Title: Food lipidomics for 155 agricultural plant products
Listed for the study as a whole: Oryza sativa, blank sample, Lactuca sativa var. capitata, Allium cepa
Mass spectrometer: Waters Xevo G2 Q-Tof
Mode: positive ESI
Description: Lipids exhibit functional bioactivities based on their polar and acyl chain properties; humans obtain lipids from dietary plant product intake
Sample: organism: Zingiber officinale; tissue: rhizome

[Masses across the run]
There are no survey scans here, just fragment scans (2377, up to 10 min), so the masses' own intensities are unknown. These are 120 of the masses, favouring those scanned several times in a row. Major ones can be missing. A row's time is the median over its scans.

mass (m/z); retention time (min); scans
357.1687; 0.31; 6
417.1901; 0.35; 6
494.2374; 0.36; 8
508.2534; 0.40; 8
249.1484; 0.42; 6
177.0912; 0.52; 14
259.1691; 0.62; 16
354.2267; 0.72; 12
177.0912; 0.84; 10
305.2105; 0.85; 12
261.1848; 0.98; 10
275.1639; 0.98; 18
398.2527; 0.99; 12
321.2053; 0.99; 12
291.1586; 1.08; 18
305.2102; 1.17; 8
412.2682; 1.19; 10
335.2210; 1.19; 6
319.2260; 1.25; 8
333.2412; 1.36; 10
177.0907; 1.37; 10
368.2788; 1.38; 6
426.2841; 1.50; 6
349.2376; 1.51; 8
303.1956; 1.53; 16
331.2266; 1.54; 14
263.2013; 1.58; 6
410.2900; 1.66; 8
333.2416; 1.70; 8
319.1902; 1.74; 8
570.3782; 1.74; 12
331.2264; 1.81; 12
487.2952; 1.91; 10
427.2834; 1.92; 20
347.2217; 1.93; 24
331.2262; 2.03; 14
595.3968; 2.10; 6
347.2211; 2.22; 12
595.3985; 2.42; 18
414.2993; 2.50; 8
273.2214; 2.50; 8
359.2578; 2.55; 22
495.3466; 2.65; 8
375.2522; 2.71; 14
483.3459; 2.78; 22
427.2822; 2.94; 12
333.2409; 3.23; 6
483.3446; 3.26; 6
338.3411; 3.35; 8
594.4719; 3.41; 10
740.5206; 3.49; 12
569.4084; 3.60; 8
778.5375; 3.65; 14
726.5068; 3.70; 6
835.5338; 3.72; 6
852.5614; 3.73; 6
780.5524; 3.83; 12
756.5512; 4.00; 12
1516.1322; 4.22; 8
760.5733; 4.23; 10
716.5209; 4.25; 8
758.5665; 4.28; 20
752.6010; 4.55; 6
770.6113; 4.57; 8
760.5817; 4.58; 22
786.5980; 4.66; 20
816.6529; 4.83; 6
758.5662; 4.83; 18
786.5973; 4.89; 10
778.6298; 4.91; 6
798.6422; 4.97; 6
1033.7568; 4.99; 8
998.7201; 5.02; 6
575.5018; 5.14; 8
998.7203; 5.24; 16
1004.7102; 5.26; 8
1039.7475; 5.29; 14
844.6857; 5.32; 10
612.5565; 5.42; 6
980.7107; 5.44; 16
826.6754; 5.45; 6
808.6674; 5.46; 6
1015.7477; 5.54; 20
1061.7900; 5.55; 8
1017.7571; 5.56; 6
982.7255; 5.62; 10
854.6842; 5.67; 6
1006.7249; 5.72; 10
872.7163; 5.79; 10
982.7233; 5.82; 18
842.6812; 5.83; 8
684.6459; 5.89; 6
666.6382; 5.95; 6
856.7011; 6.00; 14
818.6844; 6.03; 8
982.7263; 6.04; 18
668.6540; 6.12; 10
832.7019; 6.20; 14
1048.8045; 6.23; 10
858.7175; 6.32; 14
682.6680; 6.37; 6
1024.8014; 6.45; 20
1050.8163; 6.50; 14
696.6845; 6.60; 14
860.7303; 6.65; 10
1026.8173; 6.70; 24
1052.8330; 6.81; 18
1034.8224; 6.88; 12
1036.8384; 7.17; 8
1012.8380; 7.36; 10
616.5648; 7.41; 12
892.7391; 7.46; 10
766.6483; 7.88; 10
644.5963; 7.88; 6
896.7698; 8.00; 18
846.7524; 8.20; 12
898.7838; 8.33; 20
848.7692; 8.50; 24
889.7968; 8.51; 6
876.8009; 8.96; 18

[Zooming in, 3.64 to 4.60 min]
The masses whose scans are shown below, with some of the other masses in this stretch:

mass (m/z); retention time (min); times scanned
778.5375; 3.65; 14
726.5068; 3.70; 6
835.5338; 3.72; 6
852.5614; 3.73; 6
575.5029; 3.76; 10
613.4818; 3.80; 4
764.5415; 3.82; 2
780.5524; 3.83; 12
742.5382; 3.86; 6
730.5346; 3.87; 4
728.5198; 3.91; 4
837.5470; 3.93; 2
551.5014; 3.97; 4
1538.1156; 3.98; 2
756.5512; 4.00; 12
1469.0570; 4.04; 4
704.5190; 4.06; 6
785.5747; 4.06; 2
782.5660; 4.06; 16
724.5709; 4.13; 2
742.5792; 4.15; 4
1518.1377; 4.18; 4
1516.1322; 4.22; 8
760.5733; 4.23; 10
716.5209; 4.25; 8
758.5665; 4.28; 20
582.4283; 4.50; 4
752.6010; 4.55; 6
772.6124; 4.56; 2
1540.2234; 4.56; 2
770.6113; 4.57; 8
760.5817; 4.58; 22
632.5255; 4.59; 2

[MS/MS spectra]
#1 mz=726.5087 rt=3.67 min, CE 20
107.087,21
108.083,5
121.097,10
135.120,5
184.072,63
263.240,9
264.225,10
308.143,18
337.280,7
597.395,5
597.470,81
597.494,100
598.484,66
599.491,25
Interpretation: Level 3: PC 32:4 | C40H72NO8P | [M+H]+.

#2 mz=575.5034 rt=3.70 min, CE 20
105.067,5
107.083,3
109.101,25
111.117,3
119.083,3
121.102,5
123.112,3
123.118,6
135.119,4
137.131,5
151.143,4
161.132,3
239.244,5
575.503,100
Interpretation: Best ion formula, uncertain: C37H67O4+. This scan alone may not settle the call. (p = 0.76).
Chance of each structure for C37H66O4 [M+H]+:
Montecristin, CCCCCCCCCCCCC=CCCC=CCCC(O)C(O)CCCCCCCCCCC1=CC(C)OC1=O 0.10
not listed 0.90

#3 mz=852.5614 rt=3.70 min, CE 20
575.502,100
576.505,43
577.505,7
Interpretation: PI 34:2, C43H79O13P, [M+NH4]+; phosphatidylinositol by its class-specific fragments.

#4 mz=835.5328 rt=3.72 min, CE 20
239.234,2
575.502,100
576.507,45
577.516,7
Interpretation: Comes out with scan 3, and the two masses fit one molecule, C43H79O13P, as [M+NH4]+ there and [M+H]+ here. Tentatively the lipid PI 34:2 (C43H79O13P, [M+H]+). (p = 0.64)

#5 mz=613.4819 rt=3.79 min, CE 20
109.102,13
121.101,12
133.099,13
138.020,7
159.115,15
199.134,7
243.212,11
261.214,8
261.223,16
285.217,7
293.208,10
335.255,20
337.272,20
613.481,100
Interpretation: C39H65O5+; most likely C39H64O5 as [M+H]+. No structure assigned.

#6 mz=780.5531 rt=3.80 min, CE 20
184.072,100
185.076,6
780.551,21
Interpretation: C44H79NO8P+; most likely C44H78NO8P as [M+H]+. No structure assigned. (p = 0.90) Likely class: Glycerophospholipids. This scan alone may not settle the call.

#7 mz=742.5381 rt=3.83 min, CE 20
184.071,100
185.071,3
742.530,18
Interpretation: Best ion formula, uncertain: C41H77NO8P+. This scan alone may not settle the call. (p = 0.87)

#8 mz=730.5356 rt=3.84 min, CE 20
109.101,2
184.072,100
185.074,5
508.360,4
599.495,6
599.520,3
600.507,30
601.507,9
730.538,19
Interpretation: Fragment formulas: 600.507 C35H71NO4P+, 184.072 C5H15NO4P+. Lipid: PC 32:2 (C40H76NO8P, [M+H]+).

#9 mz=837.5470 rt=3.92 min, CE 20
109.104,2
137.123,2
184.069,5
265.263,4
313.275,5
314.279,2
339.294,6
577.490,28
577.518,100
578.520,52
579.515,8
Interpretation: C43H82O13P+; most likely C43H81O13P as [M+H]+. No structure assigned. (p = 0.97) Likely class: Glycerophospholipids.

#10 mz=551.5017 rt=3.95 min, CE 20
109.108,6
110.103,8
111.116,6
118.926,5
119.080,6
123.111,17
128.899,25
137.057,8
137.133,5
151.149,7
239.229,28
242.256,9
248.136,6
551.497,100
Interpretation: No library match. Formula: undetermined. By mass alone: 151.149 C11H19+, 137.133 C10H17+, 111.116 C8H15+.

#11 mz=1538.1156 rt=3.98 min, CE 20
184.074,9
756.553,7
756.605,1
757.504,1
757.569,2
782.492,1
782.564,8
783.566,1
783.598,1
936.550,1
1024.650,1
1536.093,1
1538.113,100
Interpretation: Composition C84H160N2NaO16P2+; not identified further. This ion alone may not settle the call.

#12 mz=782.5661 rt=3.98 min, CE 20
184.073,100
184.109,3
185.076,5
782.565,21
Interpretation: C44H81NO8P+; most likely C44H80NO8P as [M+H]+. No structure assigned. (p = 0.81) Likely class: Glycerophospholipids.

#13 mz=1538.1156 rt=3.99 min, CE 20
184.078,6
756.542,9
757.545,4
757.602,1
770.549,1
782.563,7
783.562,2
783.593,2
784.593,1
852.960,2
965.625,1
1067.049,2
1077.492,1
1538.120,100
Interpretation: Composition C84H160N2NaO16P2+; not identified further. This ion alone may not settle the call.

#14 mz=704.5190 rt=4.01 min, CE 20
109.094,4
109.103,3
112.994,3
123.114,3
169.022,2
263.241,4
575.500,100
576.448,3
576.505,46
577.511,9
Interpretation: [M+NH4]+ of C38H71O8P; a weak lead is CCCCCC=CCC=CCCCCCCCC(=O)OC(COC(=O)CCCCCCCCCCCCCCC)COP(=O)(O)OC or something close to it. (p = 0.51) Likely class: Glycerophospholipids.

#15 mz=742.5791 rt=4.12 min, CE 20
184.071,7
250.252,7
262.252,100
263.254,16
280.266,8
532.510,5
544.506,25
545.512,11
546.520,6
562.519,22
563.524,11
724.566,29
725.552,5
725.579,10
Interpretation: C42H80NO9+; most likely C42H79NO9 as [M+H]+. No structure assigned. (p = 0.98) Likely class: Sphingolipids.

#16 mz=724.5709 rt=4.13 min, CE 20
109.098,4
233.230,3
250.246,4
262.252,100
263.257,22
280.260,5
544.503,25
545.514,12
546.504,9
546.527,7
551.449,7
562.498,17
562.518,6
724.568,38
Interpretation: Comes out with scan 15, and together they fit one molecule, C42H79NO9, as [M+H]+ there and [M+H-H2O]+ here. The ion is then C42H78NO8+.

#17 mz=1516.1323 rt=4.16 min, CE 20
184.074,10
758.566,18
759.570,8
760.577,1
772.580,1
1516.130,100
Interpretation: Composition C84H161N2O16P2+; not identified further. This ion alone may not settle the call.

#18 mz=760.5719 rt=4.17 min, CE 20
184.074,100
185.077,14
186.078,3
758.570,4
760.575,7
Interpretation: Probably PC 34:2, C42H80NO8P, as [M+H]+. What was isolated is the M+2 isotope of that ion. (p = 0.74)

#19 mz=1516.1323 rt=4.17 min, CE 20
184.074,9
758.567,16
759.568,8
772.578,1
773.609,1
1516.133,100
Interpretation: Composition C84H161N2O16P2+; not identified further. This ion alone may not settle the call.

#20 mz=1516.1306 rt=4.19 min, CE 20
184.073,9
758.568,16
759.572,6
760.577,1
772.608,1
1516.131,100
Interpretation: Composition C84H161N2O16P2+; not identified further. This ion alone may not settle the call.

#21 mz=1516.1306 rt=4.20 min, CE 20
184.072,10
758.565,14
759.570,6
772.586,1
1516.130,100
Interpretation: Composition C84H161N2O16P2+; not identified further. This ion alone may not settle the call.

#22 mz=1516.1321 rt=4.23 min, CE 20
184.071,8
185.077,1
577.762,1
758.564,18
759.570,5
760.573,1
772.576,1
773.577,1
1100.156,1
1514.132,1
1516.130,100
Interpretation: Composition C84H161N2O16P2+; not identified further. This ion alone may not settle the call.

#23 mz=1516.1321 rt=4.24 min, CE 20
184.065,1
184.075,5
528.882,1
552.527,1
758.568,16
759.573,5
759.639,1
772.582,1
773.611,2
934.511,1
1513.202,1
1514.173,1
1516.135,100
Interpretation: Composition C84H161N2O16P2+; not identified further. This ion alone may not settle the call.

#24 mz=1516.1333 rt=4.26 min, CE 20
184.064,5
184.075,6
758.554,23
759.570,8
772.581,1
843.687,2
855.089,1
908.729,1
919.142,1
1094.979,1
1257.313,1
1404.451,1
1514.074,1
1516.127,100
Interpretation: Composition C84H161N2O16P2+; not identified further. This ion alone may not settle the call.

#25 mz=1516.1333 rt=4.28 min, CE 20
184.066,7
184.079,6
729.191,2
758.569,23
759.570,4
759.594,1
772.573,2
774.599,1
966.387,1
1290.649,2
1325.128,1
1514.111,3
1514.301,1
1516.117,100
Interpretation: Composition C84H161N2O16P2+; not identified further. This ion alone may not settle the call.

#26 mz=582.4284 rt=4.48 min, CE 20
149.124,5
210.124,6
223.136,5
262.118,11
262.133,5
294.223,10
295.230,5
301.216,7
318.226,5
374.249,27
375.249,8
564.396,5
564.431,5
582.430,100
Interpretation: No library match. Formula: undetermined.

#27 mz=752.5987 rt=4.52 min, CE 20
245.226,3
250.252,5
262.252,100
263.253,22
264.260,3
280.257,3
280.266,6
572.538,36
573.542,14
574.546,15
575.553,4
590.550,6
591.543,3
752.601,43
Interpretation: Composition C44H82NO8+; not identified further. (p = 0.95) Likely class: Sphingolipids.

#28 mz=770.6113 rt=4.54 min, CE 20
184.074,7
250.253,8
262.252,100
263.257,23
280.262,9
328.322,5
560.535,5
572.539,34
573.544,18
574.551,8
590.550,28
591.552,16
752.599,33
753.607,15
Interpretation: Fragments: 572.539 C38H70NO2+, 262.252 C18H32N+. [M+H]+ of HexCer 38:2;O3, C44H83NO9. (p = 0.99)

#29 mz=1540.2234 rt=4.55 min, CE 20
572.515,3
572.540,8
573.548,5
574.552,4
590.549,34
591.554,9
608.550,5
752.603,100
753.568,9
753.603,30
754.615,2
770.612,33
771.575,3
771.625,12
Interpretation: Comes out with scan 28, and together they fit one molecule, C44H83NO9, as [M+H]+ there and [2M+H]+ here. The ion is then C88H167N2O18+.

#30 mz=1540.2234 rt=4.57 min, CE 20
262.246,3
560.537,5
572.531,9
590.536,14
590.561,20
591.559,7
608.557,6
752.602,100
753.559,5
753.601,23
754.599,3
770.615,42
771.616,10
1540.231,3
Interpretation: Elutes with scan 28, and the two masses fit one molecule, C44H83NO9, as [M+H]+ there and [2M+H]+ here. That would make the ion C88H167N2O18+.

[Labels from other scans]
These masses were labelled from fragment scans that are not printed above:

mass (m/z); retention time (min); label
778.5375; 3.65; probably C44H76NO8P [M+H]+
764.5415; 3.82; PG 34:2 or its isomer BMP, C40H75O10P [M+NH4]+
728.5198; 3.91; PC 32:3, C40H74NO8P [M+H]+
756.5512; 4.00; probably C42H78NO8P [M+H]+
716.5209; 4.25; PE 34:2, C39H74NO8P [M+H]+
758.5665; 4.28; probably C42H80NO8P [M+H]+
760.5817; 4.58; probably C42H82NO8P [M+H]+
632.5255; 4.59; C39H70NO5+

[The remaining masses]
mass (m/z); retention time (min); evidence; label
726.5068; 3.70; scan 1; PC 32:4, C40H72NO8P [M+H]+
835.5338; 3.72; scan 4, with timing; probably [M+H]+ of the molecule that gives 852.5614 (PI 34:2)
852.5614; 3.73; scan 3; PI 34:2, C43H79O13P [M+NH4]+
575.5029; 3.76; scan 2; tentatively C37H67O4+
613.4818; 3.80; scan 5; probably C39H64O5 [M+H]+
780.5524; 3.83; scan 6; probably C44H78NO8P [M+H]+
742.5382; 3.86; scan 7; tentatively C41H77NO8P+
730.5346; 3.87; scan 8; PC 32:2, C40H76NO8P [M+H]+
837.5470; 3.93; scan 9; probably C43H81O13P [M+H]+
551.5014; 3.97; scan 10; unknown
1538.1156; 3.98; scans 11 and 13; probably C84H160N2NaO16P2+
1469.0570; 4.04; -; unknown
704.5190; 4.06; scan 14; tentatively CCCCCC=CCC=CCCCCCCCC(=O)OC(COC(=O)CCCCCCCCCCCCCCC)COP(=O)(O)OC or an isomer, C38H71O8P [M+NH4]+
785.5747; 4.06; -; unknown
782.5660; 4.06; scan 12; probably C44H80NO8P [M+H]+
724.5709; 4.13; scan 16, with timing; probably [M+H-H2O]+ of the molecule that gives 742.5792 (C42H79NO9)
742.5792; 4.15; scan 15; probably C42H79NO9 [M+H]+
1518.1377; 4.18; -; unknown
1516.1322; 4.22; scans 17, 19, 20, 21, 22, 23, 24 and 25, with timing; probably [2M+H]+ of the molecule that gives 758.5665 (C42H80NO8P)
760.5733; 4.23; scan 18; perhaps an isotope peak of C42H81NO8P+
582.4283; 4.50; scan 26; unknown
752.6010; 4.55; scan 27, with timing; probably [M+H-H2O]+ of the molecule that gives 770.6113 (HexCer 38:2;O3)
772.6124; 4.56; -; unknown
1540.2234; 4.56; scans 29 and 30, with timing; probably [2M+H]+ of the molecule that gives 770.6113 (HexCer 38:2;O3)
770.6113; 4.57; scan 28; HexCer 38:2;O3, C44H83NO9 [M+H]+

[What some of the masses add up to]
- At 3.73 min, 2 masses probably come from one molecule, PI 34:2 (C43H79O13P): 852.5614 [M+NH4]+ and 835.5338 [M+H]+.
- At 4.15 min, 2 masses probably come from one molecule, C42H79NO9: 742.5792 [M+H]+ and 724.5709 [M+H-H2O]+.
- At 4.28 min, 2 masses probably come from one molecule, C42H80NO8P: 758.5665 [M+H]+ and 1516.1322 [2M+H]+.
- At 4.57 min, 3 masses probably come from one molecule, HexCer 38:2;O3 (C44H83NO9): 770.6113 [M+H]+, 752.6010 [M+H-H2O]+ and 1540.2234 [2M+H]+.